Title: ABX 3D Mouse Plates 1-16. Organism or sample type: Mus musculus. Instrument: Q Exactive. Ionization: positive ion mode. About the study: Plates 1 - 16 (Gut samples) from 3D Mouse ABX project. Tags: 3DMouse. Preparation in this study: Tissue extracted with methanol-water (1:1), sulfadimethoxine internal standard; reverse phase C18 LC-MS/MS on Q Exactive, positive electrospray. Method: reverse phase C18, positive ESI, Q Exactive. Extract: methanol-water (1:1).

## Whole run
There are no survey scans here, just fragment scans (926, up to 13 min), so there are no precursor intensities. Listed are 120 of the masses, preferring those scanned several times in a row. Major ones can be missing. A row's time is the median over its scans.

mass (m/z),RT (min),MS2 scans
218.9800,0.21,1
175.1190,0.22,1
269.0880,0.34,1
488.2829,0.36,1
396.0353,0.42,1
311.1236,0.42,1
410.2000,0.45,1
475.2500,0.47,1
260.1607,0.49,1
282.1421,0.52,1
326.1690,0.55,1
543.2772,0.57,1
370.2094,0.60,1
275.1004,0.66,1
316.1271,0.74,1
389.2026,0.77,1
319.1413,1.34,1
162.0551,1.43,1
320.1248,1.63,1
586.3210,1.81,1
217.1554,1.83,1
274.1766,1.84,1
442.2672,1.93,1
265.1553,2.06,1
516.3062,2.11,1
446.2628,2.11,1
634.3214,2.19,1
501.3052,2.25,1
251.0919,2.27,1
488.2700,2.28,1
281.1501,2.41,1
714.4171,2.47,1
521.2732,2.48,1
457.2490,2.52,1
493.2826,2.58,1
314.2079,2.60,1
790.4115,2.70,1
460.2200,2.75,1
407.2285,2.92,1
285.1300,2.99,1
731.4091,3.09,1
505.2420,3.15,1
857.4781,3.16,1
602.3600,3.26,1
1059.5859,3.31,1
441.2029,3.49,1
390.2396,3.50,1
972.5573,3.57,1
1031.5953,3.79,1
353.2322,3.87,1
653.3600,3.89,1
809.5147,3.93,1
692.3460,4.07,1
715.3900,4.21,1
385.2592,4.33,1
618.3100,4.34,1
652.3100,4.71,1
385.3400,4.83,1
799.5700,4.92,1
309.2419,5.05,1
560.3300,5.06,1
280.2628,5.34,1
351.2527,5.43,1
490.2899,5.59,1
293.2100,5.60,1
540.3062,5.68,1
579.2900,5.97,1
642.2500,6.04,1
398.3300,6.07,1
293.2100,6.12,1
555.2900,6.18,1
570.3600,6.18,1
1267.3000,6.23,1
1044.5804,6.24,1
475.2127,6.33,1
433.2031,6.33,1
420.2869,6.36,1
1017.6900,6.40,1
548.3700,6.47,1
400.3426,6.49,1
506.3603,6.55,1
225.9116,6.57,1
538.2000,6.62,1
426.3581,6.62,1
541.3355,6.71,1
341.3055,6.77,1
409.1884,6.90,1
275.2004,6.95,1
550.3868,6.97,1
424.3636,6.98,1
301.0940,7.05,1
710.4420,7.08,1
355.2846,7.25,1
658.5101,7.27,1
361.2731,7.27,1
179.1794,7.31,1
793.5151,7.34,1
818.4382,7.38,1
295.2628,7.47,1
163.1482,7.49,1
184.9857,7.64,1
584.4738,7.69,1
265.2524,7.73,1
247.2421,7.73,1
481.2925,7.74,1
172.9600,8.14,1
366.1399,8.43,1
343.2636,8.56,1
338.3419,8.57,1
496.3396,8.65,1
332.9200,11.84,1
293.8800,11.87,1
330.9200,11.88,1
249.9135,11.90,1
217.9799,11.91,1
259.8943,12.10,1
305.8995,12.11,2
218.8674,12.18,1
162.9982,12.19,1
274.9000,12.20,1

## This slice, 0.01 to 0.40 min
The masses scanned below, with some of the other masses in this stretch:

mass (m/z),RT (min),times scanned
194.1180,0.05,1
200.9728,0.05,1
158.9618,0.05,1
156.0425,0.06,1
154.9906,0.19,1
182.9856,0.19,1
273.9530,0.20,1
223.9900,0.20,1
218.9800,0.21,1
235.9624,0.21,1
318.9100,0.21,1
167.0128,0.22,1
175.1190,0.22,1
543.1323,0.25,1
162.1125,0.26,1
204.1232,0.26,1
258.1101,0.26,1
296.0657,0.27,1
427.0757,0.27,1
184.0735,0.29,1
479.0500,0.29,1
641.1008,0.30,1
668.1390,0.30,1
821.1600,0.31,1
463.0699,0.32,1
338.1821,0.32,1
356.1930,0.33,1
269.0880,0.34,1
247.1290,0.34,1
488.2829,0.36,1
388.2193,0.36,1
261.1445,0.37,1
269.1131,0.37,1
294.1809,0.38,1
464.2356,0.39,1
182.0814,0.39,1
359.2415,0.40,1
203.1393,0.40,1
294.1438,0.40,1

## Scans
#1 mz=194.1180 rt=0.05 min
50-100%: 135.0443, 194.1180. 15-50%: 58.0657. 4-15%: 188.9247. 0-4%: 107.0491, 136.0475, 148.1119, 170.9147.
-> [M]+ of C11H16NO2; best candidate, uncertain: (4-carboxyphenyl)methyl-trimethylazanium, C[N+](C)(C)Cc1ccc(C(=O)O)cc1. (p = 0.57).
Peaks:
  194.1180 C11H16NO2+ (precursor)
  135.0443 C8H7O2+ (loss of C3H9N)
  107.0491 C7H7O+ (loss of C4H9NO)
  58.0657 C3H8N+
Structure candidates for C11H16NO2 [M]+, most likely first:
  (4-carboxyphenyl)methyl-trimethylazanium, C[N+](C)(C)Cc1ccc(C(=O)O)cc1, p=57%
  (3-carboxyphenyl)methyl-trimethylazanium, C[N+](C)(C)Cc1cccc(C(=O)O)c1, p=6%
  none of these, p=37%

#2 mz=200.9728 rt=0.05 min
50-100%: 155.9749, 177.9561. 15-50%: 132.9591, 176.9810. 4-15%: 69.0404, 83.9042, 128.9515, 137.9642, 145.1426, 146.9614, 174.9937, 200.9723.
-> Likely inorganic or metal-containing ion. (p = 0.80)

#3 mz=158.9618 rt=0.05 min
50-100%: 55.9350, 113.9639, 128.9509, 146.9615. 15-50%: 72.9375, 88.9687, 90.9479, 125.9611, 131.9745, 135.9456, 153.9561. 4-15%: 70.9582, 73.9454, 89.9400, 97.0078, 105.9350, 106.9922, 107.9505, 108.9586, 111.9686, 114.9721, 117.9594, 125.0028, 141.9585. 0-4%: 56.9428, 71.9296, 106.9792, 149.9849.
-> Likely salt cluster ion. (p = 0.80)

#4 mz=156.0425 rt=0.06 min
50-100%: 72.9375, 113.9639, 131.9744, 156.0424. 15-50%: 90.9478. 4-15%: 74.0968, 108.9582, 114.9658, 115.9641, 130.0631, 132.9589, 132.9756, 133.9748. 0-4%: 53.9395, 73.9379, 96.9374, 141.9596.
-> Likely inorganic or metal-containing ion. A better scan would help confirm this. (p = 0.74)

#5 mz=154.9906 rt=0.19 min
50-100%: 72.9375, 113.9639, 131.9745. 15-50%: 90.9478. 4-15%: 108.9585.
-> Likely inorganic or metal-containing ion. (p = 0.80)

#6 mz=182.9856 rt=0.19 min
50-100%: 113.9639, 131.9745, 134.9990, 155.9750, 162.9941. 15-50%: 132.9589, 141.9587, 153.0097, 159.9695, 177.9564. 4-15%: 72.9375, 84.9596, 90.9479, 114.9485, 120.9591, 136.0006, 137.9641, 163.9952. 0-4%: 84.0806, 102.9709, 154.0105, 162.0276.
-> Likely inorganic or metal-containing ion. (p = 0.80)

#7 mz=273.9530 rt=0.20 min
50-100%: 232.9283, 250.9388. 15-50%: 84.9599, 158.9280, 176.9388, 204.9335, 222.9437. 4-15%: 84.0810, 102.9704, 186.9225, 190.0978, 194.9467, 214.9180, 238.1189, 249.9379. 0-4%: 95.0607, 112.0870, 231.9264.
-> Likely inorganic or metal-containing ion. (p = 0.80)

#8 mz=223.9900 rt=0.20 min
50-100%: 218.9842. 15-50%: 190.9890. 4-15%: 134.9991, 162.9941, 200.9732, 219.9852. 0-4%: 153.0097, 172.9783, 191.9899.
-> Likely metal adduct ion. (p = 0.58)

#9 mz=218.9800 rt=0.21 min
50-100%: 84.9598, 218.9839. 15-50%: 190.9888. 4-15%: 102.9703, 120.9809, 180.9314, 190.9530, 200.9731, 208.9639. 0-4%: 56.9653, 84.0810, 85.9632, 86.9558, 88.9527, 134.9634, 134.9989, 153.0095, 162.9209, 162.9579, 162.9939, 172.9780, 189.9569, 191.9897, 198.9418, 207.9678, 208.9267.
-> Likely inorganic or metal-containing ion. (p = 0.80)

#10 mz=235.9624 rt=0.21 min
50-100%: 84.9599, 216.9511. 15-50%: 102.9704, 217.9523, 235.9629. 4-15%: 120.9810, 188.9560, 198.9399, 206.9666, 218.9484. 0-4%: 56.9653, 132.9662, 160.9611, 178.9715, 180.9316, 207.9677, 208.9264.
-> Likely inorganic or metal-containing ion. (p = 0.80)

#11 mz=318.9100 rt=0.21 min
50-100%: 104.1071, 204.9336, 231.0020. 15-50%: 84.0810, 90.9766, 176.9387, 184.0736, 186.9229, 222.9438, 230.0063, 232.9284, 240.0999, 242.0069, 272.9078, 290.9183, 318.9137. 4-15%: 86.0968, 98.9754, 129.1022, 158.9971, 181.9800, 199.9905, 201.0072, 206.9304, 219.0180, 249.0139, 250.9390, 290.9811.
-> Likely inorganic or metal-containing ion. A better scan would help confirm this. (p = 0.78)

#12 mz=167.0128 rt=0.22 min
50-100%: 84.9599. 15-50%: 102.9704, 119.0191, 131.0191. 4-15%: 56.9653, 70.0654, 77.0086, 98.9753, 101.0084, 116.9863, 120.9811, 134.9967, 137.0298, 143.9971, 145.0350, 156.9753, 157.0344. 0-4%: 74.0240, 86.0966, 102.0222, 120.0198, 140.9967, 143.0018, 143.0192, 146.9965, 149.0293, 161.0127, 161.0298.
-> Likely metal adduct ion. (p = 0.66)

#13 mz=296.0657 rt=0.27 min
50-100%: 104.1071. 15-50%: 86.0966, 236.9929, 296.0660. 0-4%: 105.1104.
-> Likely Glycero-3-phosphocholine, C[N+](C)(C)CCOP(=O)([O-])OCC(O)CO (C8H20NO6P, [M+K]+). (p = 0.87). Likely class: Glycerophospholipids.
Peaks:
  296.0660 C8H20KNO6P+ (precursor)
  236.9929 C5H11KO6P+ (*CCOP(=O)([O-])OCC(O)CO)
  104.1071 C5H14NO+ choline
  86.0966 C5H12N+
Structure candidates for C8H20NO6P [M+K]+, most likely first:
  Glycero-3-phosphocholine, C[N+](C)(C)CCOP(=O)([O-])OCC(O)CO, p=87%
  none of these, p=13%

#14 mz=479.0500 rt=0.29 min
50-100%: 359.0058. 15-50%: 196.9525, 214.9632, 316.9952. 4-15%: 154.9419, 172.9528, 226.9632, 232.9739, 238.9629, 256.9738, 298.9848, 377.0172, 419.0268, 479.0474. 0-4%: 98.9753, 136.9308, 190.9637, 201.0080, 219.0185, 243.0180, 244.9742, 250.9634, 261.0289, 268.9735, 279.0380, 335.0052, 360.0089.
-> Likely inorganic or metal-containing ion. A better scan would help confirm this. (p = 0.73)

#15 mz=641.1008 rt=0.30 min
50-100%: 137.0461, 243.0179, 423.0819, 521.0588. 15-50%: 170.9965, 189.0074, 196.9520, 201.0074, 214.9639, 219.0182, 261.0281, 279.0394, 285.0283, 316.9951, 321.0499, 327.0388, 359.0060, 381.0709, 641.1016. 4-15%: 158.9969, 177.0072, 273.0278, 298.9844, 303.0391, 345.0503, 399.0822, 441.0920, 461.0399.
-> Neutral losses: C6H12O6 to 461.0399, C12H20O10 to 316.9951. Candidate ion formulas, none certain: C19H27N6O15P2+ 0.59. Top candidate: [M+H]+ of C19H26N6O15P2. If C19H27N6O15P2+: assigned product ions: 196.9520 C2H3N2O5P2+, 158.9969 C2H9O4P2+, 137.0461 C5H5N4O+.

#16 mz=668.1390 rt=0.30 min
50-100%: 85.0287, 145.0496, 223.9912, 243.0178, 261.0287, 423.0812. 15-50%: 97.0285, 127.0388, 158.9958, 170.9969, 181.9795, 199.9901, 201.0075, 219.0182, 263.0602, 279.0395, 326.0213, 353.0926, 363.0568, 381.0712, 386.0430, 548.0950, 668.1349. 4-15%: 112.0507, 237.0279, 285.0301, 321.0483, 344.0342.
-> Neutral losses: C12H20O10 to 344.0342. Fragments with one fitting formula: 112.0507 C4H6N3O+, 97.0285 C5H5O2+, 85.0287 C4H5O2+.

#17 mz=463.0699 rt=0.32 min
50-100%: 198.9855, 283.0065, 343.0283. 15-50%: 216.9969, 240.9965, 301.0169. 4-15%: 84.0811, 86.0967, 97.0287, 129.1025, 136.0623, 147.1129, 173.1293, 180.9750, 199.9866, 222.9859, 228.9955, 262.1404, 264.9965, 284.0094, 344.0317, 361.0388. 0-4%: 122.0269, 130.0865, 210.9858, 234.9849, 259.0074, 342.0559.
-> Neutral losses: C6H10O5 to 301.0169, C6H12O6 to 283.0065. Fragments with one fitting formula: 147.1129 C6H15N2O2+, 129.1025 C6H13N2O+, 97.0287 C5H5O2+, 86.0967 C5H12N+, 84.0811 C5H10N+.

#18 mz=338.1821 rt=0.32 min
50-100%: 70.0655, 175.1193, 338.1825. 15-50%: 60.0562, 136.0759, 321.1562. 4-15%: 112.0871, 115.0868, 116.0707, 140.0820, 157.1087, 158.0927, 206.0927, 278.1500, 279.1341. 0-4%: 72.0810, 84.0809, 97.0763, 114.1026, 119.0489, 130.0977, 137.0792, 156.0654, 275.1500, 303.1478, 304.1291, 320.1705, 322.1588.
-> [M+H]+ of C15H23N5O4; probably Kyotorphin, N=C(N)NCCCC(NC(=O)C(N)Cc1ccc(O)cc1)C(=O)O or a near isomer. (p = 0.81). Likely class: Carboxylic acids and derivatives.
Peaks:
  338.1825 C15H24N5O4+ (precursor)
  321.1562 C15H21N4O4+ (loss of NH3)
  279.1341 C14H19N2O4+ (loss of CH5N3)
  278.1500 C14H20N3O3+ (loss of CH4N2O)
  275.1500 C14H19N4O2+ (loss of CH5NO2)
  206.0927 C10H12N3O2+
  175.1193 C6H15N4O2+
  158.0927 C6H12N3O2+
  157.1087 C6H13N4O+
  156.0654 C7H10NO3+
  140.0820 C6H10N3O+
  136.0759 C8H10NO+
  130.0977 C5H12N3O+
  116.0707 C5H10NO2+
  115.0868 C5H11N2O+
  112.0871 C5H10N3+
  97.0763 C5H9N2+
  70.0655 C4H8N+

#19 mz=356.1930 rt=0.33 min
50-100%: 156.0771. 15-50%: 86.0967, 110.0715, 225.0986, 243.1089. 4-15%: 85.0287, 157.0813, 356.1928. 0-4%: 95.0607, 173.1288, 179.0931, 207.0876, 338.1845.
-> Tentatively CC(C)CC(N)C(=O)NC(CO)C(=O)NC(Cc1cnc[nH]1)C(=O)O or a related isomer (C15H25N5O5, [M+H]+). (p = 0.52). Likely class: Polypeptides.
Peaks:
  356.1928 C15H26N5O5+ (precursor)
  243.1089 C9H15N4O4+
  225.0986 C9H13N4O3+
  156.0771 C6H10N3O2+
  110.0715 C5H8N3+
  86.0967 C5H12N+
  85.0287 C4H5O2+
Structure candidates for C15H25N5O5 [M+H]+, most likely first:
  CC(C)CC(N)C(=O)NC(CO)C(=O)NC(Cc1cnc[nH]1)C(=O)O, p=9%
  CCC(C)C(N)C(=O)NC(CO)C(=O)NC(Cc1cnc[nH]1)C(=O)O, p=3%
  none of these, p=88%

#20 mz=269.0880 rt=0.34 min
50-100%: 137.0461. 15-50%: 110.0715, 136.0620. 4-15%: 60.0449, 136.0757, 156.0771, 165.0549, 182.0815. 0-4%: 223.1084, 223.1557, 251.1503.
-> Likely Inosine, O=c1nc[nH]c2c1ncn2C1OC(CO)C(O)C1O (C10H12N4O5, [M+H]+). (p = 0.86). Likely class: Purine nucleosides.
Peaks:
  182.0815 C9H12NO3+ (loss of CHN3O2)
  156.0771 C6H10N3O2+
  137.0461 C5H5N4O+ (*n1cnc2c(=O)nc[nH]c21)
  136.0757 C8H10NO+
  110.0715 C5H8N3+
  60.0449 C2H6NO+
Structure candidates for C10H12N4O5 [M+H]+, most likely first:
  Inosine, O=c1nc[nH]c2c1ncn2C1OC(CO)C(O)C1O, p=86%
  none of these, p=14%

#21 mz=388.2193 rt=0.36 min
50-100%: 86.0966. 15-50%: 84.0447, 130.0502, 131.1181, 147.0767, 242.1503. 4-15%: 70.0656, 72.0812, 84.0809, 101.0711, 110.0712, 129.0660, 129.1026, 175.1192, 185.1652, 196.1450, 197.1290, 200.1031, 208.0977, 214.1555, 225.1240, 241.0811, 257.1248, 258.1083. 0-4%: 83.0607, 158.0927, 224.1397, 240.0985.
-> Tentatively Leu-Gln-Gln, CC(C)CC(N)C(=O)NC(CCC(N)=O)C(=O)NC(CCC(N)=O)C(=O)O or a related isomer (C16H29N5O6, [M+H]+). (p = 0.52). Likely class: Polypeptides.
Peaks:
  258.1083 C10H16N3O5+
  257.1248 C10H17N4O4+
  242.1503 C11H20N3O3+
  225.1240 C11H17N2O3+
  214.1555 C10H20N3O2+
  208.0977 C11H14NO3+
  200.1031 C8H14N3O3+
  197.1290 C10H17N2O2+
  196.1450 C10H18N3O+
  185.1652 C10H21N2O+
  175.1192 C6H15N4O2+
  147.0767 C5H11N2O3+
  131.1181 C6H15N2O+
  130.0502 C5H8NO3+
  129.1026 C6H13N2O+
  129.0660 C5H9N2O2+
  110.0712 C5H8N3+
  101.0711 C4H9N2O+
  86.0966 C5H12N+
  84.0809 C5H10N+
  84.0447 C4H6NO+
  72.0812 C4H10N+
  70.0656 C4H8N+
Structure candidates for C16H29N5O6 [M+H]+, most likely first:
  Leu-Gln-Gln, CC(C)CC(N)C(=O)NC(CCC(N)=O)C(=O)NC(CCC(N)=O)C(=O)O, p=18%
  none of these, p=82%

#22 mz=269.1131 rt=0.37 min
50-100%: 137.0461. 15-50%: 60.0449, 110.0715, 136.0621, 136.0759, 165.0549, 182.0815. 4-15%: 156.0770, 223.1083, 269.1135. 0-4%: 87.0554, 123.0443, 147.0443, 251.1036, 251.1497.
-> Ion formula probably C12H17N2O5+.

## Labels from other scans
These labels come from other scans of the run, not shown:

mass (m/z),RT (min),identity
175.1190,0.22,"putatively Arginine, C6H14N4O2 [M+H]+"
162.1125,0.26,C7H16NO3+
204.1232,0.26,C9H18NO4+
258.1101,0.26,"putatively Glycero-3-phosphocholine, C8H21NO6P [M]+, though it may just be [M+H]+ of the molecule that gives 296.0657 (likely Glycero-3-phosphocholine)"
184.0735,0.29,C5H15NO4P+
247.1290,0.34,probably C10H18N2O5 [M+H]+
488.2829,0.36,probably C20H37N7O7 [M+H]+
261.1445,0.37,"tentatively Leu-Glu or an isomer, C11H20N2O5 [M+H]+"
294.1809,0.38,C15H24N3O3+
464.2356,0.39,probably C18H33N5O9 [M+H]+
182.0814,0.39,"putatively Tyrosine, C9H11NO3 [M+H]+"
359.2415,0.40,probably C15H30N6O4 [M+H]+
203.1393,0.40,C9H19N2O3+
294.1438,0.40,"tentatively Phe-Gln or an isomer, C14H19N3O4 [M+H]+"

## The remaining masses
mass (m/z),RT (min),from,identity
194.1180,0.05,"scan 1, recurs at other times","tentatively (4-carboxyphenyl)methyl-trimethylazanium, C11H16NO2 [M]+, usually a lab contaminant (perhaps background, or a peak's tail)"
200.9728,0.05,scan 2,probably an inorganic or metal-containing ion
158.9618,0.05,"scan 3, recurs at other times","probably a salt cluster ion (perhaps background, or a peak's tail)"
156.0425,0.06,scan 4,probably an inorganic or metal-containing ion
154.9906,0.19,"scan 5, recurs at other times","probably an inorganic or metal-containing ion (perhaps background, or a peak's tail)"
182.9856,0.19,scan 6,probably an inorganic or metal-containing ion
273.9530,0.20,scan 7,probably an inorganic or metal-containing ion
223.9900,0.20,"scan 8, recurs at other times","probably a metal adduct ion (perhaps background, or a peak's tail)"
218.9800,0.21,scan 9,probably an inorganic or metal-containing ion
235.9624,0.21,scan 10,probably an inorganic or metal-containing ion
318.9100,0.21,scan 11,probably an inorganic or metal-containing ion
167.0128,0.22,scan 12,probably a metal adduct ion
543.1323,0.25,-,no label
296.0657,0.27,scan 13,"likely Glycero-3-phosphocholine, C8H20NO6P [M+K]+"
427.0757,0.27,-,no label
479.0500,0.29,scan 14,probably an inorganic or metal-containing ion
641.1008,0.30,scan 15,no label
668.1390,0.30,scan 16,no label
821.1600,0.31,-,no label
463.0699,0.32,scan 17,no label
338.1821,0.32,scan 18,"likely Kyotorphin or an isomer, C15H23N5O4 [M+H]+"
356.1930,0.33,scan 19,"tentatively CC(C)CC(N)C(=O)NC(CO)C(=O)NC(Cc1cnc[nH]1)C(=O)O or an isomer, C15H25N5O5 [M+H]+"
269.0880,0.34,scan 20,"likely Inosine, C10H12N4O5 [M+H]+"
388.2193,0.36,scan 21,"tentatively Leu-Gln-Gln or an isomer, C16H29N5O6 [M+H]+"
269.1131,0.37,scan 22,tentatively C12H17N2O5+